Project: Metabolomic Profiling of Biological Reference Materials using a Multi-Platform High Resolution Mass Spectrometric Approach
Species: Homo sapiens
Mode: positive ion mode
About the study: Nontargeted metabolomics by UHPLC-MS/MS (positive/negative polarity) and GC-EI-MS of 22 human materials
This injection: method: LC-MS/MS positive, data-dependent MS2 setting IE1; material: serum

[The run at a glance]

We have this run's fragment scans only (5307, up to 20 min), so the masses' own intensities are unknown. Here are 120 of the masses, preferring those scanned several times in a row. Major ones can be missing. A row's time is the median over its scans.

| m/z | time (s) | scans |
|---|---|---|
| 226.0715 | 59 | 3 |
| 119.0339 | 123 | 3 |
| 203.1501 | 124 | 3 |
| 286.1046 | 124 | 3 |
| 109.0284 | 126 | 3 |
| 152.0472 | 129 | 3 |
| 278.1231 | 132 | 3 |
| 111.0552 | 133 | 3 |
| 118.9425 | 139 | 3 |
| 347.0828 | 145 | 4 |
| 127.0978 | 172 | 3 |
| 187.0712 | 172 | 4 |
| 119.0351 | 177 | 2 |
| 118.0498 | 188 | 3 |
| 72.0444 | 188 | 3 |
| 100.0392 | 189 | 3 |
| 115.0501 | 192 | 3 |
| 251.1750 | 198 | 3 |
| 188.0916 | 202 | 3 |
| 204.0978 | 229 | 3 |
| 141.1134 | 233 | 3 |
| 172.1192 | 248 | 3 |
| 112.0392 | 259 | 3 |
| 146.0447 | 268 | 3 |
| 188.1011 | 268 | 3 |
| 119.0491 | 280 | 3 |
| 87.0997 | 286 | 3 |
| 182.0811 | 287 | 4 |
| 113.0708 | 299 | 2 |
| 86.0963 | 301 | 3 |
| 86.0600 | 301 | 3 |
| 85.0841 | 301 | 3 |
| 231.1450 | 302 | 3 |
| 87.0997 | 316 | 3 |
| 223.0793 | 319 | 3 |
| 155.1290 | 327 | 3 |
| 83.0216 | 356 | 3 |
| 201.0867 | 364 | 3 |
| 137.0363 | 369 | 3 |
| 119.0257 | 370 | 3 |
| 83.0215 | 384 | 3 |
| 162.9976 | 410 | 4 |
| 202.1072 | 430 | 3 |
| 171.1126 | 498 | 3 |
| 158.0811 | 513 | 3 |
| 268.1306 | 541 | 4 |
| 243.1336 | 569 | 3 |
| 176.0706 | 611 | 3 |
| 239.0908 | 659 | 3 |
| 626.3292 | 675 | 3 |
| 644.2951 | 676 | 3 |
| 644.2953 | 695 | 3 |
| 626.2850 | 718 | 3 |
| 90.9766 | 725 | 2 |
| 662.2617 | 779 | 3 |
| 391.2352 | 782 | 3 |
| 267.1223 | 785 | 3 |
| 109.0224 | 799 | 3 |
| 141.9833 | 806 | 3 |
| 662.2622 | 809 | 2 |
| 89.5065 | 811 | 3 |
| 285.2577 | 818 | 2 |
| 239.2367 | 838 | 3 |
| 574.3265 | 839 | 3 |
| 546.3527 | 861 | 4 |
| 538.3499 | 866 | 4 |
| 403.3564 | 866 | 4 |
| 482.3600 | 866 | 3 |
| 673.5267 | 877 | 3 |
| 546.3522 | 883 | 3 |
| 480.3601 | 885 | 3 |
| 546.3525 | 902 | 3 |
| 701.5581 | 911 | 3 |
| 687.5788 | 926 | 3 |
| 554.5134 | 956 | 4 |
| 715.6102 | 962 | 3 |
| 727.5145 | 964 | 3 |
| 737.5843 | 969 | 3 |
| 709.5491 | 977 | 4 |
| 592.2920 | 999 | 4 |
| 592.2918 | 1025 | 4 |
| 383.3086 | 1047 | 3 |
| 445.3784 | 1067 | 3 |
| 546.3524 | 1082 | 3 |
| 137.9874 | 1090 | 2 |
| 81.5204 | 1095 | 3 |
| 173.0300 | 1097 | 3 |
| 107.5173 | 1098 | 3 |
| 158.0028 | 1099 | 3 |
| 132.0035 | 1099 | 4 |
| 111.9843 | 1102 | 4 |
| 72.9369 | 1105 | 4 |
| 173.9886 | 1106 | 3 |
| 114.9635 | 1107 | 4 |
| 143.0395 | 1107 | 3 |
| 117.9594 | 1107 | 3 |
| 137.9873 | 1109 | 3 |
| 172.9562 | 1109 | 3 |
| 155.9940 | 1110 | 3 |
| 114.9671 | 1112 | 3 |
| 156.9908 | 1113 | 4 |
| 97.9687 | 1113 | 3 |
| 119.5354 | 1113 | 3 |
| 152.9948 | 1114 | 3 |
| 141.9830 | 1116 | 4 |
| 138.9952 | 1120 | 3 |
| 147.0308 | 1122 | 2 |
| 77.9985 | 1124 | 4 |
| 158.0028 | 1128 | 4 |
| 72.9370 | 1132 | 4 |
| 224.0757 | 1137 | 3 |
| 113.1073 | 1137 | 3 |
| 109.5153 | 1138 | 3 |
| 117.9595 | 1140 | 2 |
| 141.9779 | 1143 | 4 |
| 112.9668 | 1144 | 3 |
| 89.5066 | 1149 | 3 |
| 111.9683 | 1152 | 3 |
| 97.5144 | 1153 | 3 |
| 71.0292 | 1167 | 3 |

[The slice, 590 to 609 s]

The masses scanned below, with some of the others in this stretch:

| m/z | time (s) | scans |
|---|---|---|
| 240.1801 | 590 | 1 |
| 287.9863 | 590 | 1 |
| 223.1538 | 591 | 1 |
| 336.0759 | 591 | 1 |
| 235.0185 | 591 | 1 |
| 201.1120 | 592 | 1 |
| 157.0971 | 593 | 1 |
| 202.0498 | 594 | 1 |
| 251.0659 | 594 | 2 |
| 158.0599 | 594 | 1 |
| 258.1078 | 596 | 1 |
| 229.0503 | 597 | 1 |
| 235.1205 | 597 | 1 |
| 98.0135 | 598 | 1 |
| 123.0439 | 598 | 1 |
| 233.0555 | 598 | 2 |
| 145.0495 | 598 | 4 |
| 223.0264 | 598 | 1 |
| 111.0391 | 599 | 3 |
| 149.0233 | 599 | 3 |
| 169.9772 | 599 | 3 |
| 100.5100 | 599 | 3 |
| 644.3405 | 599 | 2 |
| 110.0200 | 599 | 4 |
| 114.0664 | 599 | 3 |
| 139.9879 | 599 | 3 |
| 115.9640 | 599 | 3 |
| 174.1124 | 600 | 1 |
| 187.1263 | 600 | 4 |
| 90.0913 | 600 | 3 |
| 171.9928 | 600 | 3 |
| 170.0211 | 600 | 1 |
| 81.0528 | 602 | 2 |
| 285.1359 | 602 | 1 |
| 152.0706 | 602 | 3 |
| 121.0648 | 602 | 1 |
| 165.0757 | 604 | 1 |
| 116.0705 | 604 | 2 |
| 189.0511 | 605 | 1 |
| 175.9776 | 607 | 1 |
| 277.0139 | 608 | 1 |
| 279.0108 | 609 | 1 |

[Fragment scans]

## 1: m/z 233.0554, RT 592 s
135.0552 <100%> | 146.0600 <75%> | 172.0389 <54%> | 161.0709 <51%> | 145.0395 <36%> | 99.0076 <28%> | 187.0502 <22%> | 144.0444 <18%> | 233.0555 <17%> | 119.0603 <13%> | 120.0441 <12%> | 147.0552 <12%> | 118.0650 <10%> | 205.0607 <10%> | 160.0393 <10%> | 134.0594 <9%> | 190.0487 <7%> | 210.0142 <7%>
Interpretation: Composition C11H9N2O4+; not identified further. Estimated probability 0.99.
Peak assignments:
233.0555: precursor
205.0607: C10H9N2O3+ (loss of CO)
187.0502: C10H7N2O2+ (loss of CH2O2)
172.0389: C10H6NO2+ (loss of CH3NO2)
161.0709: C9H9N2O+ (loss of C2O3)
160.0393: C9H6NO2+ (loss of C2H3NO2)
147.0552: C8H7N2O+ (loss of C3H2O3)
146.0600: C9H8NO+ (loss of C2HNO3)
145.0395: C8H5N2O+ (loss of C3H4O3)
144.0444: C9H6NO+ (loss of C2H3NO3)
135.0552: C7H7N2O+ (loss of C4H2O3)
134.0594: C8H8NO+ (loss of C3HNO3)
120.0441: C7H6NO+
119.0603: C7H7N2+
118.0650: C8H8N+
99.0076: C4H3O3+

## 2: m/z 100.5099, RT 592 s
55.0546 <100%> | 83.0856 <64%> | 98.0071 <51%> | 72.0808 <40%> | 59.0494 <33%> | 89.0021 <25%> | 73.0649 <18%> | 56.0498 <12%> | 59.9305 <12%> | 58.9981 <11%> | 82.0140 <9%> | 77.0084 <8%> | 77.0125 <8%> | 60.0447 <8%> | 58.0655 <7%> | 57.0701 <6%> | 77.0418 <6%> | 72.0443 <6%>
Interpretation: Not annotated.

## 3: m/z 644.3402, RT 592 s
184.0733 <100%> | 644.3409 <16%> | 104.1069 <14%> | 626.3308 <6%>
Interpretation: Formula candidates: C28H55NO13P+ 0.51; C35H50NO10+ 0.28. The first would be C28H54NO13P as [M+H]+. If C28H55NO13P+: peaks explained: 626.3308 C28H53NO12P+, 184.0733 C5H15NO4P+, 104.1069 C5H14NO+.

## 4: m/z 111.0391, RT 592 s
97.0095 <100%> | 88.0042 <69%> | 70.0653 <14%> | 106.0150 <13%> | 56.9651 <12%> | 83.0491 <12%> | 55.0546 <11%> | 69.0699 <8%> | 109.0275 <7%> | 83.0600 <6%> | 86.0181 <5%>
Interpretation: Unassigned.

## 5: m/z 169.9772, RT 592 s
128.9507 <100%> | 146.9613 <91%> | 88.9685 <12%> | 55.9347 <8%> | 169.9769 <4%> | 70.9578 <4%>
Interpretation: Reads as inorganic or metal-containing ion. Estimated probability 0.80.

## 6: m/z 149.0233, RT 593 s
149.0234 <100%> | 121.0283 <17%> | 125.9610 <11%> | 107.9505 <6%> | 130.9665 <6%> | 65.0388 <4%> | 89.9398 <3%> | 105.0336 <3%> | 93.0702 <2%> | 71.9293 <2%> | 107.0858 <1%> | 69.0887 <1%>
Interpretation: Reads as inorganic or metal-containing ion. Estimated probability 0.80.

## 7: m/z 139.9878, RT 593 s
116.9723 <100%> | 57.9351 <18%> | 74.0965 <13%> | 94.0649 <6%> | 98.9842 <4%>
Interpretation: Reads as inorganic or metal-containing ion. Estimated probability 0.80.

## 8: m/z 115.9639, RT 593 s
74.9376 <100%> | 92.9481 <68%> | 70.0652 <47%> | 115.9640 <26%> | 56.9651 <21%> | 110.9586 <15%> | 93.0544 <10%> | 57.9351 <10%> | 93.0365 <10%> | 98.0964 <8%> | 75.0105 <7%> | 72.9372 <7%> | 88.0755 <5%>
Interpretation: Likely nickel adduct ion: NiC2H4NO+. Estimated probability 0.82.

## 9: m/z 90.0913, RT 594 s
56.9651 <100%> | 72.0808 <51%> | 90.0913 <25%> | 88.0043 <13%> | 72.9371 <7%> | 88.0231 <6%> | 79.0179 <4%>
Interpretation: Composition C4H12NO+; not identified further. Another ion of the same compound would help confirm this. Much of the strong signal is not assigned to this ion.

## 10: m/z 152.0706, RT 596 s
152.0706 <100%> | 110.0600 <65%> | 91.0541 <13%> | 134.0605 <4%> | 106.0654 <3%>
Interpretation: Likely Acetaminophen, CC(=O)Nc1ccc(O)cc1 (C8H9NO2, [M+H]+). Estimated probability 0.77.
Peak assignments:
152.0706: precursor
134.0605: C8H8NO+ (loss of H2O)
110.0600: C6H8NO+ (loss of C2H2O)
106.0654: C7H8N+ (loss of CH2O2)
91.0541: C7H7+ (loss of CH3NO2)
Ranked candidates for C8H9NO2 [M+H]+:
0.77 Acetaminophen, CC(=O)Nc1ccc(O)cc1
0.23 something else

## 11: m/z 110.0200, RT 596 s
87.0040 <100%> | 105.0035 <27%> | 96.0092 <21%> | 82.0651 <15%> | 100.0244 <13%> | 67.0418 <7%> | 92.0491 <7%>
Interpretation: Reads as inorganic or metal-containing ion. This scan alone may not settle the call. Estimated probability 0.90.

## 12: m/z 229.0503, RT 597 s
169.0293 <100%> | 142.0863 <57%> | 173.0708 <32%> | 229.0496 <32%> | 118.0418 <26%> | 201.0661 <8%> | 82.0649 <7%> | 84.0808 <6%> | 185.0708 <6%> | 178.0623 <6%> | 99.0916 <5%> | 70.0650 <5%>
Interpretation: Mass differences fit C2H4O2 to 169.0293. Small ions: 84.0808 C5H10N+, 82.0649 C5H8N+.

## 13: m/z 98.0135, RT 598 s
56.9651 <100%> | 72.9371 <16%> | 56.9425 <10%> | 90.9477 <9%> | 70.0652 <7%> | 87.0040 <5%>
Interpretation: Reads as inorganic or metal-containing ion. Estimated probability 0.80.

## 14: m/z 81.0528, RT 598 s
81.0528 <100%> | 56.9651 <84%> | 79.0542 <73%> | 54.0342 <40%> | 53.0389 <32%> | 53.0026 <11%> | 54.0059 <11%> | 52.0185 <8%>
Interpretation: No confident match or formula.

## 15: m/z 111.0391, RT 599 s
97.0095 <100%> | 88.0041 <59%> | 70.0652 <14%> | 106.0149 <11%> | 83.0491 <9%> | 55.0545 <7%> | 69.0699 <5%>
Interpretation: Unassigned.

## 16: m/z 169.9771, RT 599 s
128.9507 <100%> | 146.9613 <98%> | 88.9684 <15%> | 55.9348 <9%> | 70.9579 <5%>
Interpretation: Reads as inorganic or metal-containing ion. Estimated probability 0.80.

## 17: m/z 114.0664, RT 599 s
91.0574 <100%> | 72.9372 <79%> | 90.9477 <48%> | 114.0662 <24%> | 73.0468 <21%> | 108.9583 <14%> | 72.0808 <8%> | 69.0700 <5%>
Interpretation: Tentative composition C4H8N3O+. This spectrum alone may not be enough to confirm it. Much of the strong signal is not assigned to this ion.

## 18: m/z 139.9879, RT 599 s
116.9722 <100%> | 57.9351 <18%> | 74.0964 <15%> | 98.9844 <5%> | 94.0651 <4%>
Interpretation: Reads as inorganic or metal-containing ion. Estimated probability 0.80.

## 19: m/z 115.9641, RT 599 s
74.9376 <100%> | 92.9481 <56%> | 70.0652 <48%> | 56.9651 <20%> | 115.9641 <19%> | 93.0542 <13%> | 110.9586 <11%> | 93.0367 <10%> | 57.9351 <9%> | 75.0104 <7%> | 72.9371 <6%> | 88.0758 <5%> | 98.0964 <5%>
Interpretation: Likely nickel adduct ion: NiC2H4NO+. Estimated probability 0.82.

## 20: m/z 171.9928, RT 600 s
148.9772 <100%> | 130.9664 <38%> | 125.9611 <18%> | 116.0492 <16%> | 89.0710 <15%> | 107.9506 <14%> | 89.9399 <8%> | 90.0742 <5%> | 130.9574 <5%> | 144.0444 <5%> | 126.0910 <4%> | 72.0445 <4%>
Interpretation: Reads as inorganic or metal-containing ion. Estimated probability 0.80.

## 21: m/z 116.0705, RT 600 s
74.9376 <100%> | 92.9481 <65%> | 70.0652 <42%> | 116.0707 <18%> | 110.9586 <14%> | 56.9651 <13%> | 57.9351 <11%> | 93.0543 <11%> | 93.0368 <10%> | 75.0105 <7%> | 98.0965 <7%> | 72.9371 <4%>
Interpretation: Composition C5H10NO2+; not identified further. Much of the strong signal is not assigned to this ion.

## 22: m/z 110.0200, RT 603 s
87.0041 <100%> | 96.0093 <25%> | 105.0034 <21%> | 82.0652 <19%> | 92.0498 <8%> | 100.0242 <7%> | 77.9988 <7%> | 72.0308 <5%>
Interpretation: Reads as inorganic or metal-containing ion. This scan alone may not settle the call. Estimated probability 0.90.

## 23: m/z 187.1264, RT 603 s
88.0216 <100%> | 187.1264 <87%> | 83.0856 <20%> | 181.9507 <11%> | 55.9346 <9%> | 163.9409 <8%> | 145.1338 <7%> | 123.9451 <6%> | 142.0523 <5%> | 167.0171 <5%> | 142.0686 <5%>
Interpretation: Tentatively 3-cyclohexyl-1,1-dimethylthiourea, CN(C)C(=S)NC1CCCCC1 (C9H18N2S, [M+H]+). This scan alone may not settle the call. Estimated probability 0.53.
Peak assignments:
187.1264: precursor
142.0686: C7H12NS+ (loss of C2H7N)
88.0216: C3H6NS+ (loss of C6H13N)
83.0856: C6H11+
Ranked candidates for C9H18N2S [M+H]+:
0.53 3-cyclohexyl-1,1-dimethylthiourea, CN(C)C(=S)NC1CCCCC1
0.47 something else

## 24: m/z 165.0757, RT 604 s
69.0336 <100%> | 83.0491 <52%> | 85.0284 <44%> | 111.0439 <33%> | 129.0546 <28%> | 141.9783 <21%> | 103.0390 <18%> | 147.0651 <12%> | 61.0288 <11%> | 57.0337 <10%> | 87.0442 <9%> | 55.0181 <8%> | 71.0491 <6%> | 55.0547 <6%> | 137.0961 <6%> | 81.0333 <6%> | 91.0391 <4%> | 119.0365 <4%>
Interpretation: Composition C6H13O5+; not identified further. Estimated probability 1.00.
Peak assignments:
147.0651: C6H11O4+ (loss of H2O)
129.0546: C6H9O3+ (loss of 2 H2O)
111.0439: C6H7O2+ (loss of 3 H2O)
103.0390: C4H7O3+ (loss of C2H6O2)
91.0391: C3H7O3+ (loss of C3H6O2)
87.0442: C4H7O2+ (loss of C2H6O3)
85.0284: C4H5O2+
83.0491: C5H7O+
81.0333: C5H5O+
71.0491: C4H7O+ (loss of C2H6O4)
69.0336: C4H5O+
61.0288: C2H5O2+
57.0337: C3H5O+
55.0547: C4H7+
55.0181: C3H3O+

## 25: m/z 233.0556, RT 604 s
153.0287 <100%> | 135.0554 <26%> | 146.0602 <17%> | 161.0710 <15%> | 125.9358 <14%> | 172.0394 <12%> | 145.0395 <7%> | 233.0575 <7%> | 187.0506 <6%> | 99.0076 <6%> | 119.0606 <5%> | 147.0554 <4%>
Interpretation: Likely formula C11H8N2O4 ([M+H]+, ion C11H9N2O4+). Estimated probability 0.76.
Peak assignments:
233.0575: precursor
187.0506: C10H7N2O2+ (loss of CH2O2)
172.0394: C10H6NO2+ (loss of CH3NO2)
161.0710: C9H9N2O+ (loss of C2O3)
153.0287: C6H5N2O3+ (loss of C5H4O)
147.0554: C8H7N2O+ (loss of C3H2O3)
146.0602: C9H8NO+ (loss of C2HNO3)
145.0395: C8H5N2O+ (loss of C3H4O3)
135.0554: C7H7N2O+ (loss of C4H2O3)
119.0606: C7H7N2+
99.0076: C4H3O3+
Ranked candidates for C11H8N2O4 [M+H]+:
0.26 O=C(O)C=CC(=O)c1ccc2[nH]c(=O)[nH]c2c1
0.74 something else

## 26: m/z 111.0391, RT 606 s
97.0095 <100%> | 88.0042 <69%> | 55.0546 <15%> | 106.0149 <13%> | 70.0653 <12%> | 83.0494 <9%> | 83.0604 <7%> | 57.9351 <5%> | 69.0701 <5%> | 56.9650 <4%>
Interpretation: No annotation.

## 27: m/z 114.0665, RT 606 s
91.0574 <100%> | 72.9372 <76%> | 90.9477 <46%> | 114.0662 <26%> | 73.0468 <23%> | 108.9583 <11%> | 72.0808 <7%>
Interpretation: Tentative composition C4H8N3O+. This spectrum alone may not be enough to confirm it. Much of the strong signal is not assigned to this ion.

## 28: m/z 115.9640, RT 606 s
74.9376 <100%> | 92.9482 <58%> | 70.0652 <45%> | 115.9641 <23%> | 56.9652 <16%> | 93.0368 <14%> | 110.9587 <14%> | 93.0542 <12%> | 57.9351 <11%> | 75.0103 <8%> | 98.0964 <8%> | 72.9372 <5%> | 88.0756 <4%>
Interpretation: Reads as inorganic or metal-containing ion. Estimated probability 0.80.

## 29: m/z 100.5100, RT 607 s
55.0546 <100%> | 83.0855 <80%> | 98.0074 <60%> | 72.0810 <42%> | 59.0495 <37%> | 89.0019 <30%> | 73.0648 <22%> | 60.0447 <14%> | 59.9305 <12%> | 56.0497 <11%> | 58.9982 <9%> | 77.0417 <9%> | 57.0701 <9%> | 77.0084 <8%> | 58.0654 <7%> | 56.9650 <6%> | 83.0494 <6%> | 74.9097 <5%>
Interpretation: Unassigned.

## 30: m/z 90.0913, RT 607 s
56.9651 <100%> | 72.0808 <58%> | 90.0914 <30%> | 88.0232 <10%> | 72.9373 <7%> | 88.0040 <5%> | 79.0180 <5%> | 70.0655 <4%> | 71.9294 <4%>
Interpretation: Composition C4H12NO+; not identified further. Much of the strong signal is not assigned to this ion.

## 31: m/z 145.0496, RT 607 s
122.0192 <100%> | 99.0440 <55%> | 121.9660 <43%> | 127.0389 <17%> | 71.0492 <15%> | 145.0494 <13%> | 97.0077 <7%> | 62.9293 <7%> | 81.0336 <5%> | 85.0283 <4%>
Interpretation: Composition C6H9O4+; not identified further. Much of the strong signal is not assigned to this ion.

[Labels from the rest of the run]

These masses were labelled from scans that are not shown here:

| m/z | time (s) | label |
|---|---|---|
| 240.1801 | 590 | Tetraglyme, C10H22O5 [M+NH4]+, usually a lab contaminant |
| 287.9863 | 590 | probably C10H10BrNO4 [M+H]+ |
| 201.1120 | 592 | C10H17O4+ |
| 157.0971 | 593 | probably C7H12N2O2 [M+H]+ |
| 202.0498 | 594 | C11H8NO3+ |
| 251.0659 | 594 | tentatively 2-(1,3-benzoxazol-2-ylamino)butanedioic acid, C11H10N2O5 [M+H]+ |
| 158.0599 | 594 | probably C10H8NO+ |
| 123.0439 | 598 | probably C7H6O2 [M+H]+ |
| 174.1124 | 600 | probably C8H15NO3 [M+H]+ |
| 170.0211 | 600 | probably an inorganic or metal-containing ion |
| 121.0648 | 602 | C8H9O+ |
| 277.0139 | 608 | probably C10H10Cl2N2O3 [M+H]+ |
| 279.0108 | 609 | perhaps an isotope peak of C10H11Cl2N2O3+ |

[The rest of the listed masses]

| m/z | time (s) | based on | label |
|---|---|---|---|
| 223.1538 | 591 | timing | probably [M+H]+ of the molecule that gives 240.1801 (Tetraglyme), usually a lab contaminant |
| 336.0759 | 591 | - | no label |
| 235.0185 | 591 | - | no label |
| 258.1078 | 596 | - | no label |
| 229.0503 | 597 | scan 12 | no label |
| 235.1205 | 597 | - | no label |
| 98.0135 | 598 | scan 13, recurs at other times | probably an inorganic or metal-containing ion (perhaps background, or a peak's tail) |
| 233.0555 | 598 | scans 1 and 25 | probably C11H8N2O4 [M+H]+ |
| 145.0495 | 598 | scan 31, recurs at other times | probably C6H9O4+ (the spectrum may be mixed) (perhaps background, or a peak's tail) |
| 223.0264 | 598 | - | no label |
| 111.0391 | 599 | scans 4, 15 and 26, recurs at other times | no label (perhaps background, or a peak's tail) |
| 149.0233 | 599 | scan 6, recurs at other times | probably an inorganic or metal-containing ion (perhaps background, or a peak's tail) |
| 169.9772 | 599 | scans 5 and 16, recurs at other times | probably an inorganic or metal-containing ion (perhaps background, or a peak's tail) |
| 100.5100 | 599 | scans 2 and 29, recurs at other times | no label (perhaps background, or a peak's tail) |
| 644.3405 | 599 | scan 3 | no label |
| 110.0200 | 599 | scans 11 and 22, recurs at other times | probably an inorganic or metal-containing ion (perhaps background, or a peak's tail) |
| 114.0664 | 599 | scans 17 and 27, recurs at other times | tentatively C4H8N3O+ (the spectrum may be mixed) (perhaps background, or a peak's tail) |
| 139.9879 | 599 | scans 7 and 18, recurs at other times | probably an inorganic or metal-containing ion (perhaps background, or a peak's tail) |
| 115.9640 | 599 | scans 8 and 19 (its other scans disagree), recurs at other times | probably a nickel adduct ion (perhaps background, or a peak's tail) |
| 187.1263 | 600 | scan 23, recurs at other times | tentatively 3-cyclohexyl-1,1-dimethylthiourea, C9H18N2S [M+H]+ (perhaps background, or a peak's tail) |
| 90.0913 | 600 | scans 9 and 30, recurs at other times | probably C4H12NO+ (the spectrum may be mixed) (perhaps background, or a peak's tail) |
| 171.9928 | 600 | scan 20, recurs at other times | probably an inorganic or metal-containing ion (perhaps background, or a peak's tail) |
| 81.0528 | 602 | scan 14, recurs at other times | no label (perhaps background, or a peak's tail) |
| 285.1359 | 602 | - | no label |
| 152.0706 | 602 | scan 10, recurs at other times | likely Acetaminophen, C8H9NO2 [M+H]+ (perhaps background, or a peak's tail) |
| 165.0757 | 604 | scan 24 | C6H13O5+ |
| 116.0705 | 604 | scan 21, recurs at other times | probably C5H10NO2+ (the spectrum may be mixed) (perhaps background, or a peak's tail) |
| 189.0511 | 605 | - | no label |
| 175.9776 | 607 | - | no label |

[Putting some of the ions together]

- At 590 s, 2 masses probably come from one molecule, Tetraglyme (C10H22O5), usually a lab contaminant: 240.1801 [M+NH4]+ and 223.1538 [M+H]+.